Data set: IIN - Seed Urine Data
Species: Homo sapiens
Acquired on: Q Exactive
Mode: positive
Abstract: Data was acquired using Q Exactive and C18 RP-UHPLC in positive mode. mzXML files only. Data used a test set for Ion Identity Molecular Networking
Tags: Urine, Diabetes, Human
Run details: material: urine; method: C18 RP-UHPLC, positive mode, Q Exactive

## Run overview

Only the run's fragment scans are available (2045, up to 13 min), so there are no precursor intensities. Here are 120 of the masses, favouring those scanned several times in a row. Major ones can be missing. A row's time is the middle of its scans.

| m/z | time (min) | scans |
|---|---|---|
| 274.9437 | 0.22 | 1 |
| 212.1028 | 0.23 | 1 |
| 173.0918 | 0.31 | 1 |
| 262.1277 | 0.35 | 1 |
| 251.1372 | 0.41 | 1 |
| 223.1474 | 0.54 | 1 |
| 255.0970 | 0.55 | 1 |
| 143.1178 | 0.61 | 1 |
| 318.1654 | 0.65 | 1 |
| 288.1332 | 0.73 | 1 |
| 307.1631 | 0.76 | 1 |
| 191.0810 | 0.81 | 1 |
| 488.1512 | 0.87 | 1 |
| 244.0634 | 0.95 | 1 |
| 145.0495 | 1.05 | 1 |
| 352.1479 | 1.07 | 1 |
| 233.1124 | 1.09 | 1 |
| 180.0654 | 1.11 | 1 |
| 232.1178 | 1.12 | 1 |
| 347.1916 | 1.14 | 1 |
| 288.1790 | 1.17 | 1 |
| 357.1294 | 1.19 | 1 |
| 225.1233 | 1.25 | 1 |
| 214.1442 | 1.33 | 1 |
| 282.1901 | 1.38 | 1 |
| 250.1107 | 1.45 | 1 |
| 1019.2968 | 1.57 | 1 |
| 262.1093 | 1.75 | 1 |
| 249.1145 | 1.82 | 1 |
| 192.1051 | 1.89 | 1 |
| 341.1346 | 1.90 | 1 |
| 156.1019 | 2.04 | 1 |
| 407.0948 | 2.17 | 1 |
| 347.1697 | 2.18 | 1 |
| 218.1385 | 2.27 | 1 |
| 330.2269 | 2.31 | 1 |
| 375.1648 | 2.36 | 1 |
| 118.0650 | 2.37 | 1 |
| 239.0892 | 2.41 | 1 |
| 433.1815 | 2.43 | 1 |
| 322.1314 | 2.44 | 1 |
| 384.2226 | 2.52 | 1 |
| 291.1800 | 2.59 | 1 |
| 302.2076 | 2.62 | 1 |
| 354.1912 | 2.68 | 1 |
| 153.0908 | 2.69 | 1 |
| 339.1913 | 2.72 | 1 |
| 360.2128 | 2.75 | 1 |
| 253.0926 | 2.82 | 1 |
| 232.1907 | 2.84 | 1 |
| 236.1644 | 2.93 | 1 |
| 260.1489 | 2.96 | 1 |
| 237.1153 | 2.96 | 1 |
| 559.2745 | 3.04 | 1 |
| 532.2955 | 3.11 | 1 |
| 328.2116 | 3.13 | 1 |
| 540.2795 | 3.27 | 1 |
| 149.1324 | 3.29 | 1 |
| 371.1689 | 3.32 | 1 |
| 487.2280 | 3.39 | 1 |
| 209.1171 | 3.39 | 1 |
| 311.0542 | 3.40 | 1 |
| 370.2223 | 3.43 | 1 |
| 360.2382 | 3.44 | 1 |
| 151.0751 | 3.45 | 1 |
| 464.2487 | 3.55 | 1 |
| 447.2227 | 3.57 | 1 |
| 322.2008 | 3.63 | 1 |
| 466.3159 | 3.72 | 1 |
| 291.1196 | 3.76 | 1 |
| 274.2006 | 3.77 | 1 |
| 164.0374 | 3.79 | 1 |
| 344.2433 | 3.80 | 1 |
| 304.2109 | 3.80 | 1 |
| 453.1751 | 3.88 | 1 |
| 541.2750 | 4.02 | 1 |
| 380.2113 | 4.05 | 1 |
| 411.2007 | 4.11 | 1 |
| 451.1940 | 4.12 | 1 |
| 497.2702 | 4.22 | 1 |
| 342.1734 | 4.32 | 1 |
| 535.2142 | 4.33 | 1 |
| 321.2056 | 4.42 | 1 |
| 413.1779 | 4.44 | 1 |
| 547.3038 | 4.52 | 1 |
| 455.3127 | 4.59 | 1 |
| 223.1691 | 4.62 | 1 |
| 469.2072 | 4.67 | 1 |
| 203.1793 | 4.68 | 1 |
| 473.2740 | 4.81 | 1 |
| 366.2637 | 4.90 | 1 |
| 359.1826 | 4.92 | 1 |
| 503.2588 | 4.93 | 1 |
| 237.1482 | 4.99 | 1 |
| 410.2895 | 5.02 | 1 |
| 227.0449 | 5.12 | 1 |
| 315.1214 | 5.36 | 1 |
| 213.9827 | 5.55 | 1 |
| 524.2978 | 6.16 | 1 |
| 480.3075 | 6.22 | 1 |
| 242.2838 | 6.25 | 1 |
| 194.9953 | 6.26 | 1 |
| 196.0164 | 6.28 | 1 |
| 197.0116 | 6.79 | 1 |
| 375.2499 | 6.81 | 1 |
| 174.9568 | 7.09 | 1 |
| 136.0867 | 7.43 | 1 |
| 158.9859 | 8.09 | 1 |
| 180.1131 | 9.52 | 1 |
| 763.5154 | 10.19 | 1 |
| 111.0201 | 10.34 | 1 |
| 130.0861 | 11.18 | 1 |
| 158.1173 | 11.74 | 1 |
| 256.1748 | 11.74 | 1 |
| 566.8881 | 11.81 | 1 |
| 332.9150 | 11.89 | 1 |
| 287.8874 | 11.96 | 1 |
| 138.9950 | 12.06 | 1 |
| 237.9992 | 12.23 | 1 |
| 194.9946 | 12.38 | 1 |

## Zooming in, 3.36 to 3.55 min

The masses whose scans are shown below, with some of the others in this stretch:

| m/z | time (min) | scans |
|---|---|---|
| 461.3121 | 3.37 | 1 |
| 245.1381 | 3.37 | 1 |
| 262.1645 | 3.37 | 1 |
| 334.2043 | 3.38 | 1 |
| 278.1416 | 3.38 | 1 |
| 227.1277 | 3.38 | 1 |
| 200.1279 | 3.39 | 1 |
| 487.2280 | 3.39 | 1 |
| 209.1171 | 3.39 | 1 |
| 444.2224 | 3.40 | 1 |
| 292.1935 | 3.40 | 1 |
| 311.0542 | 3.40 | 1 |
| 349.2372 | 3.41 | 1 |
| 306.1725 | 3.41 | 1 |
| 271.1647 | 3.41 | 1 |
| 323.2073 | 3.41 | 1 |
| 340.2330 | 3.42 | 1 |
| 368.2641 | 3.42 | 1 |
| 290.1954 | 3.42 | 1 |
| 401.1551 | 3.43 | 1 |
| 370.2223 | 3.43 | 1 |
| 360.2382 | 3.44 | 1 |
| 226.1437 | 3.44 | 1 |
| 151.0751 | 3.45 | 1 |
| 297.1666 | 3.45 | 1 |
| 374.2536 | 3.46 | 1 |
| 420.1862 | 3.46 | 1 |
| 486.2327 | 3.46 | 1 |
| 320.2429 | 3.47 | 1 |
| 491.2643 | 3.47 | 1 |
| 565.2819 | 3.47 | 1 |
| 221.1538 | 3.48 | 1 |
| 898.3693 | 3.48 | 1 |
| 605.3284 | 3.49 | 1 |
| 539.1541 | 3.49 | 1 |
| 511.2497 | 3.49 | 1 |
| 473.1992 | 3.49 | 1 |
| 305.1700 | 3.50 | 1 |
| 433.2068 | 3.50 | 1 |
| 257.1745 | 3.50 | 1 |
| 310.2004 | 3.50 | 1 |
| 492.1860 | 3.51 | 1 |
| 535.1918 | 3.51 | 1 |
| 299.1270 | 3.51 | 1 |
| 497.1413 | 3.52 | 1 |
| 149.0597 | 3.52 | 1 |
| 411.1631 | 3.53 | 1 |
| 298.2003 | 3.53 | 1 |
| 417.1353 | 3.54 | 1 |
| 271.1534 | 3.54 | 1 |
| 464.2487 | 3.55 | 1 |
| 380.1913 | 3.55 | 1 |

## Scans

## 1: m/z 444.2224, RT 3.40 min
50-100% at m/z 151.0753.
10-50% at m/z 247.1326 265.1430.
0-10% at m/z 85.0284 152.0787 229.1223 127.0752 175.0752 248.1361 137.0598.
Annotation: Fragments: 265.1430 C15H21O4+, 247.1326 C15H19O3+, 151.0753 C9H11O2+, 85.0284 C4H5O2+. Likely formula C21H30O9 ([M+NH4]+, ion C21H34NO9+).
Structure candidates for C21H30O9 [M+NH4]+, most likely first:
  gamma-CEHC Glc, Cc1c(OC2OC(CO)C(O)C(O)C2O)cc2c(c1C)OC(C)(CCC(=O)O)CC2: 0.37
  something else: 0.63

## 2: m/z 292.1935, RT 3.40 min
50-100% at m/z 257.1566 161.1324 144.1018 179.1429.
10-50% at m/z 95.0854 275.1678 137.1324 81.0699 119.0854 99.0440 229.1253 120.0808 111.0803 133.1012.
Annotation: Precursor loses NH3 to 275.1678, H2O + NH3 to 257.1566. By mass alone: 144.1018 C7H14NO2+, 81.0699 C6H9+. Candidate ion formulas, none certain: C14H30NO3S+ 0.87. The first would be C14H29NO3S as [M+H]+.

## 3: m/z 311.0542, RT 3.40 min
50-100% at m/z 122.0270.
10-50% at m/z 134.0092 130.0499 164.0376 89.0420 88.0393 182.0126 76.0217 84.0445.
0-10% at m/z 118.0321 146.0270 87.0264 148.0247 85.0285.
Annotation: Precursor loses C5H7NO3 to 182.0126. Tentatively CSCCCNC(=S)SCC(NC(C)=O)C(=O)O (C10H18N2O3S3, [M+H]+). Class: Carboxylic acids and derivatives.
Structure candidates for C10H18N2O3S3 [M+H]+, most likely first:
  CSCCCNC(=S)SCC(NC(C)=O)C(=O)O: 0.64
  something else: 0.36

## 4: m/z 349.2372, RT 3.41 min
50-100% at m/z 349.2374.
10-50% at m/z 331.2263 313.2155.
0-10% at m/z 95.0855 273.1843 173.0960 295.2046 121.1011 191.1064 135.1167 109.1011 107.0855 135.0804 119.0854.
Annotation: Likely formula C21H32O4 ([M+H]+, ion C21H33O4+).
Structure candidates for C21H32O4 [M+H]+, most likely first:
  CC(O)C1CCC2C3=CC(=O)C4CC(O)C(O)CC4(C)C3CCC21C: 0.36
  CC(O)C1CCC2C3=CC=C4CC(O)(O)C(O)CC4(C)C3CCC21C: 0.11
  3,17,20-trihydroxy-pregn-5-en-11-one, CC(O)C1(O)CCC2C3CC=C4CC(O)CCC4(C)C3C(=O)CC21C: 0.06
  CC(=O)C1CCC2C3CCC4CC(O)C(O)CC4(C)C3C(=O)CC12C: 0.05
  something else: 0.42

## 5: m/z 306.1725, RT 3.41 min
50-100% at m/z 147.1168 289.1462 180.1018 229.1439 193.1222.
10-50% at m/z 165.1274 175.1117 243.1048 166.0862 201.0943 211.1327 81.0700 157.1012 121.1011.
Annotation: Precursor loses NH3 to 289.1462. Candidate ion formulas, none certain: C14H28NO4S+ 0.81. Assuming C14H28NO4S+: peaks explained: 289.1462 C14H25O4S+, 229.1439 C12H21O4+, 193.1222 C12H17O2+, 147.1168 C11H15+.

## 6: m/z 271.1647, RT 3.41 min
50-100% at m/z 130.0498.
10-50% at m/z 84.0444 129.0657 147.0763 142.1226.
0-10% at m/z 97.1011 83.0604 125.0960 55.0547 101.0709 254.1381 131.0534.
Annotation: Fragment formulas: 147.0763 C5H11N2O3+, 130.0498 C5H8NO3+, 129.0657 C5H9N2O2+, 84.0444 C4H6NO+. Likely formula C13H22N2O4 ([M+H]+, ion C13H23N2O4+). Class: Carboxylic acids and derivatives.

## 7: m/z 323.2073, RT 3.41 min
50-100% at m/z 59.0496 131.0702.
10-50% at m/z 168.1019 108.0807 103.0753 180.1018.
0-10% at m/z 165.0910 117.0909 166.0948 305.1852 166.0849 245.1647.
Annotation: Likely formula C15H30O7 ([M+H]+, ion C15H31O7+). This scan alone may not settle the call.
Structure candidates for C15H30O7 [M+H]+, most likely first:
  CC(O)COC(C)COC(C)COC(C)COC(C)C(=O)O (in silico): 0.12
  something else: 0.88

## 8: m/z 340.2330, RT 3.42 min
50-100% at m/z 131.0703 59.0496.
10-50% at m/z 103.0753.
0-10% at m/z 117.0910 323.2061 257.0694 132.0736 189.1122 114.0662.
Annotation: Elutes with scan 7, and the two masses fit one molecule, C15H30O7, as [M+H]+ there and [M+NH4]+ here. So this ion is probably C15H34NO7+.
Structure candidates for C15H30O7 [M+NH4]+, most likely first:
  CC(O)COC(C)COC(C)COC(C)COC(C)C(=O)O (in silico): 0.17
  something else: 0.83

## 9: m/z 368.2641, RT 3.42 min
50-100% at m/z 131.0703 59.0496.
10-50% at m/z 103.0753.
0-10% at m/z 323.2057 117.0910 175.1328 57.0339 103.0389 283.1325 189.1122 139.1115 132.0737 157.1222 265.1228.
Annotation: By mass alone: 131.0703 C6H11O3+, 117.0910 C6H13O2+, 103.0753 C5H11O2+, 59.0496 C3H7O+. Candidate ion formulas, none certain: C17H38NO7+ 0.66. The first would be C17H34O7 as [M+NH4]+.

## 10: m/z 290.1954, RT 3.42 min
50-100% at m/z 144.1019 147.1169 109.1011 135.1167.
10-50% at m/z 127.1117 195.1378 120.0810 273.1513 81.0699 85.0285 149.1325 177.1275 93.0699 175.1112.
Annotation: Ion formula probably C14H28NO5+. This scan alone may not settle the call.

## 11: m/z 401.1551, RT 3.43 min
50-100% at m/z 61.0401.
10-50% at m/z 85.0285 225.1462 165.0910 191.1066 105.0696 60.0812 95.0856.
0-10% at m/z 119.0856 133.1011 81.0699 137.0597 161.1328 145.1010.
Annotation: By mass alone: 119.0856 C9H11+, 105.0696 C8H9+, 95.0856 C7H11+, 85.0285 C4H5O2+, 60.0812 C3H10N+. Possible markers: 85.0285 (the acylcarnitine marker).

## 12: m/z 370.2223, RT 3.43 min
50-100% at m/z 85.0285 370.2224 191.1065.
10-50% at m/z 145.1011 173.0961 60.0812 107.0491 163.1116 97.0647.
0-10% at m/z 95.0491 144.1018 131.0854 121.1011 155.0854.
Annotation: acylcarnitine; CAR 12:3;O2; C19H31NO6; [M+H]+.

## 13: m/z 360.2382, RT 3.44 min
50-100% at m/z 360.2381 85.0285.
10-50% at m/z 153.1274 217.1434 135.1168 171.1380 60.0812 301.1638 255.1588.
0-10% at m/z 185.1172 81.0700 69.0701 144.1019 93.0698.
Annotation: Peaks explained: 217.1434 C11H21O4+, 153.1274 C10H17O+, 85.0285 C4H5O2+. CAR 11:1;O2, C18H33NO6, [M+H]+; acylcarnitine by its class-specific fragments.

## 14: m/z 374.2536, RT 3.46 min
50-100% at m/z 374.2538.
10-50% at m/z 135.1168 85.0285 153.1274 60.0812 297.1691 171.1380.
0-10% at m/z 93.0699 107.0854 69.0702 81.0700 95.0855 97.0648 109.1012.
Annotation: Fragments: 297.1691 C16H25O5+, 171.1380 C10H19O2+, 153.1274 C10H17O+, 135.1168 C10H15+, 85.0285 C4H5O2+, 60.0812 C3H10N+. Level 3: CAR 12:1;O2 | C19H35NO6 | [M+H]+. Only the carbons, unsaturation and extra oxygens of the chain are known.

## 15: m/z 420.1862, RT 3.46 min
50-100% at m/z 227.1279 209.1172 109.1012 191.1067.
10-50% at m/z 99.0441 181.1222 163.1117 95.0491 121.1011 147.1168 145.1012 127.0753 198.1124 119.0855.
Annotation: Fragments: 227.1279 C12H19O4+, 209.1172 C12H17O3+, 191.1067 C12H15O2+, 181.1222 C11H17O2+, 109.1012 C8H13+, 99.0441 C5H7O2+. Ion formula C18H30NO10+; adduct and structure open.

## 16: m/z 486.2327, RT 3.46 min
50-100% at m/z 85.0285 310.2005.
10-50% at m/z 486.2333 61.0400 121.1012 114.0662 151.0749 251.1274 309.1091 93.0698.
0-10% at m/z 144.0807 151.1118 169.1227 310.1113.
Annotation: Likely formula C23H35NO10 ([M+H]+, ion C23H36NO10+).

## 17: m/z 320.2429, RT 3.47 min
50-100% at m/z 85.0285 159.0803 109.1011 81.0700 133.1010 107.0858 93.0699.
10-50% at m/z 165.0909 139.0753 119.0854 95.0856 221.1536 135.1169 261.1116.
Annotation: Assigned product ions: 159.0803 C11H11O+, 85.0285 C4H5O2+. Ion formula probably C16H34NO5+.

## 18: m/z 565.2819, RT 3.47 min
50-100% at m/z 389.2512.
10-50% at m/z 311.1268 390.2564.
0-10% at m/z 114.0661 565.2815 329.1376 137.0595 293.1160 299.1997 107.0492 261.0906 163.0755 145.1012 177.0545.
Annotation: Precursor loses C6H8O6 to 389.2512. By mass alone: 114.0661 C4H8N3O+.

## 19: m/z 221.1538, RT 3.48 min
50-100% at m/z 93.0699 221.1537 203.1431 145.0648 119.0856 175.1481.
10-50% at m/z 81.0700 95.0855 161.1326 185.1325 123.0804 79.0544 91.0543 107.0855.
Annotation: Ion formula C14H21O2+; adduct and structure open.

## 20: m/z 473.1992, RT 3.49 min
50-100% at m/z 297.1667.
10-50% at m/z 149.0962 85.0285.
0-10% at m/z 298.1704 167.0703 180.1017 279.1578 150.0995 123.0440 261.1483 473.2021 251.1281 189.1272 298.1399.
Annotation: Precursor loses C6H8O6 to 297.1667. Assigned product ions: 297.1667 C14H26NaO5+, 149.0962 C10H13O+, 85.0285 C4H5O2+. Ion formula probably C20H34NaO11+.

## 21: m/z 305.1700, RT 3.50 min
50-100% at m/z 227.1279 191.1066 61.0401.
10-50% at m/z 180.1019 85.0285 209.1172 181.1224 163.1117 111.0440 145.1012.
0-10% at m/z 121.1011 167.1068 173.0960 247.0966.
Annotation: Candidate ion formulas, none certain: C13H25N2O6+ 0.70. The first would be C13H24N2O6 as [M+H]+. Assuming C13H25N2O6+: peaks explained: 227.1279 C12H19O4+, 191.1066 C12H15O2+, 180.1019 C10H14NO2+, 85.0285 C4H5O2+.

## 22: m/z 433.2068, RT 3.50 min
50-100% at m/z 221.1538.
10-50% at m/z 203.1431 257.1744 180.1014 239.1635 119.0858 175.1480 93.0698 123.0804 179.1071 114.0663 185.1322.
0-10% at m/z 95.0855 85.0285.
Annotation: Fragment formulas: 257.1744 C14H25O4+, 239.1635 C14H23O3+, 221.1538 C14H21O2+, 203.1431 C14H19O+. Likely formula C20H32O10 ([M+H]+, ion C20H33O10+).

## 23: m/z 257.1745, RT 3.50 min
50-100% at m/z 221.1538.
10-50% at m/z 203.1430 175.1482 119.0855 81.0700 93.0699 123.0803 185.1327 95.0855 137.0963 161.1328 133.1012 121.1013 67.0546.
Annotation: Ion formula C14H25O4+; adduct and structure open.

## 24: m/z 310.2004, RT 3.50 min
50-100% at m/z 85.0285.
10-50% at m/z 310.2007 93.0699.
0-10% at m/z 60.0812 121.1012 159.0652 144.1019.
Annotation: Assigned product ions: 121.1012 C9H13+, 93.0699 C7H9+, 85.0285 C4H5O2+, 60.0812 C3H10N+. Level 3: CAR 10:3 | C17H27NO4 | [M+H]+.

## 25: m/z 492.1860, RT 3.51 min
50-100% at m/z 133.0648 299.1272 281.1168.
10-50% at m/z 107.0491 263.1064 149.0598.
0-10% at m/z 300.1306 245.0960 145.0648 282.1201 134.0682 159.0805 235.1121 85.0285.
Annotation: Peaks explained: 299.1272 C18H19O4+, 281.1168 C18H17O3+, 133.0648 C9H9O+. Tentatively Enterolactone 3''-glucuronide, O=C1OCC(Cc2cccc(OC3OC(C(=O)O)C(O)C(O)C3O)c2)C1Cc1cccc(O)c1 or a related isomer (C24H26O10, [M+NH4]+).
Structure candidates for C24H26O10 [M+NH4]+, most likely first:
  Enterolactone 3''-glucuronide, O=C1OCC(Cc2cccc(OC3OC(C(=O)O)C(O)C(O)C3O)c2)C1Cc1cccc(O)c1: 0.26
  Enterolactone 3'-glucuronide, O=C1OCC(Cc2cccc(O)c2)C1Cc1cccc(OC2OC(C(=O)O)C(O)C(O)C2O)c1: 0.24
  something else: 0.50

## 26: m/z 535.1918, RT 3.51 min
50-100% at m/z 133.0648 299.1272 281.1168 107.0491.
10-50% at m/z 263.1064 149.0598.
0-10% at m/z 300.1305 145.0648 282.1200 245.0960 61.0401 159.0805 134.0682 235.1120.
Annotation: Tentatively N-phenylacetyl-methionine, CSCCC(NC(=O)Cc1ccccc1)C(=O)O (C13H17NO3S, [2M+H]+). This ion alone may not settle the call.

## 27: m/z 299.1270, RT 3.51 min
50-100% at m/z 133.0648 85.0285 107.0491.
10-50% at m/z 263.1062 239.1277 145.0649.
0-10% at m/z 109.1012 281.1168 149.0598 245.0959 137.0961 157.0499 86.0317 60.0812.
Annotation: C18H18O4, [M+H]+: Enterolactone or an isomer (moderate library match). O=C1OCC(Cc2cccc(O)c2)C1Cc1cccc(O)c1

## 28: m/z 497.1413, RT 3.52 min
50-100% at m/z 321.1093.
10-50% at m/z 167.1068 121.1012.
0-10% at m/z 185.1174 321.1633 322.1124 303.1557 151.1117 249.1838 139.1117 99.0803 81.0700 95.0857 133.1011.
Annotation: Elutes with scan 25, and together they fit one molecule, C24H26O10, as [M+NH4]+ there and [M+Na]+ here. Precursor loses C6H8O6 to 321.1093. Tentatively Enterolactone 3''-glucuronide, O=C1OCC(Cc2cccc(OC3OC(C(=O)O)C(O)C(O)C3O)c2)C1Cc1cccc(O)c1 or a related isomer (C24H26O10, [M+Na]+). Class: Lignan glycosides. This ion alone may not settle the call.

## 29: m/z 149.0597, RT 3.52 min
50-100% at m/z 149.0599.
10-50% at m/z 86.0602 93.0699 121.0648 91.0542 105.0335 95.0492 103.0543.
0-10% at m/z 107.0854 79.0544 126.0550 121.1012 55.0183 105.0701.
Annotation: Precursor loses CO to 121.0648, CH2O2 to 103.0543. Ion formula C9H9O2+; adduct and structure open.

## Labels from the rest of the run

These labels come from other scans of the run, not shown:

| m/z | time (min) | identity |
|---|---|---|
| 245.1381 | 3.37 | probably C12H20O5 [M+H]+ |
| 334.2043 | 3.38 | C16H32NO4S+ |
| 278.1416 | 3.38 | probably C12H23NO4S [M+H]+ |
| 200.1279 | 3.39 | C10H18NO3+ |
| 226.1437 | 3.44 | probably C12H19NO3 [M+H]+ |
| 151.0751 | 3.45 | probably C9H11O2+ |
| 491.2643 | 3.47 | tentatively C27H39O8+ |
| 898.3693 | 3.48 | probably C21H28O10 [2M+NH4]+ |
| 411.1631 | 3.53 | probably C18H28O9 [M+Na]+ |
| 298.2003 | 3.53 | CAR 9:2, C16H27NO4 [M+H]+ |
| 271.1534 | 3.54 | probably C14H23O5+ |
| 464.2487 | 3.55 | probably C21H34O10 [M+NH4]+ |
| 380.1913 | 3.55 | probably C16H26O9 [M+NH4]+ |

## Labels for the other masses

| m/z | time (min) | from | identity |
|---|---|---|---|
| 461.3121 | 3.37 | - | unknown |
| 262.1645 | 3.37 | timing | probably [M+NH4]+ of the molecule that gives 245.1381 (C12H20O5) |
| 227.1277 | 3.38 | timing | probably [M+H-H2O]+ of the molecule that gives 245.1381 (C12H20O5) |
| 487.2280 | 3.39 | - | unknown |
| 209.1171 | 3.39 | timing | probably [M+H-NH3]+ of the molecule that gives 226.1437 (C12H19NO3) |
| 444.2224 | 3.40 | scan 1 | probably C21H30O9 [M+NH4]+ |
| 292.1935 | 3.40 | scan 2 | unknown |
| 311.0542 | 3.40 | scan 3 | tentatively CSCCCNC(=S)SCC(NC(C)=O)C(=O)O, C10H18N2O3S3 [M+H]+ |
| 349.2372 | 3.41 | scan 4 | probably C21H32O4 [M+H]+ |
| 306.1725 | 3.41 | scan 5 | unknown |
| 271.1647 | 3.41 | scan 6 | probably C13H22N2O4 [M+H]+ |
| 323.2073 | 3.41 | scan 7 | probably C15H30O7 [M+H]+ |
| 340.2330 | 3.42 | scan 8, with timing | probably [M+NH4]+ of the molecule that gives 323.2073 (C15H30O7) |
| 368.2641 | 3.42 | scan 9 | unknown |
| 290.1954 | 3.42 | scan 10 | tentatively C14H28NO5+ |
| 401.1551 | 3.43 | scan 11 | unknown |
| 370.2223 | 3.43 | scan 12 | CAR 12:3;O2, C19H31NO6 [M+H]+ |
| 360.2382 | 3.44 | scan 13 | CAR 11:1;O2, C18H33NO6 [M+H]+ |
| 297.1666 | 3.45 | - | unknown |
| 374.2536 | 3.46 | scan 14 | CAR 12:1;O2, C19H35NO6 [M+H]+ |
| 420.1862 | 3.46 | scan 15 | C18H30NO10+ |
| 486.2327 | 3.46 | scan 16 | probably C23H35NO10 [M+H]+ |
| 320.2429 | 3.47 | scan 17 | tentatively C16H34NO5+ |
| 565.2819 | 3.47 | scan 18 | unknown |
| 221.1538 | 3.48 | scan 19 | C14H21O2+ |
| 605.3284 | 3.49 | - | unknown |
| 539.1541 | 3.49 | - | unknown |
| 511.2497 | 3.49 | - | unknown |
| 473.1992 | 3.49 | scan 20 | tentatively C20H34NaO11+ |
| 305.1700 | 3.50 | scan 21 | unknown |
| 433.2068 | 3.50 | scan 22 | probably C20H32O10 [M+H]+ |
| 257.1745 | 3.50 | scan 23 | C14H25O4+ |
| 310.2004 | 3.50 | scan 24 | CAR 10:3, C17H27NO4 [M+H]+ |
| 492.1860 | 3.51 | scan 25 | tentatively Enterolactone 3''-glucuronide or an isomer, C24H26O10 [M+NH4]+ |
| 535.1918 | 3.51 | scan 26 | tentatively N-phenylacetyl-methionine, C13H17NO3S [2M+H]+ |
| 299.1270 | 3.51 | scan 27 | tentatively Enterolactone or an isomer, C18H18O4 [M+H]+ |
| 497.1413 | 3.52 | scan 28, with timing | probably [M+Na]+ of the molecule that gives 492.1860 (tentatively Enterolactone 3''-glucuronide or an isomer) |
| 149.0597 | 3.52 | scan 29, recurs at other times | C9H9O2+ (perhaps background, or a peak's tail) |
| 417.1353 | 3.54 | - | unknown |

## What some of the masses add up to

- At 3.37 min, 3 masses probably come from one molecule, C12H20O5: 245.1381 [M+H]+, 262.1645 [M+NH4]+ and 227.1277 [M+H-H2O]+.
- At 3.41 min, 2 masses probably come from one molecule, C15H30O7: 323.2073 [M+H]+ and 340.2330 [M+NH4]+.
- At 3.44 min, 2 masses probably come from one molecule, C12H19NO3: 226.1437 [M+H]+ and 209.1171 [M+H-NH3]+.
- At 3.51 min, 2 masses probably come from one molecule, tentatively Enterolactone 3''-glucuronide or an isomer (C24H26O10): 492.1860 [M+NH4]+ and 497.1413 [M+Na]+.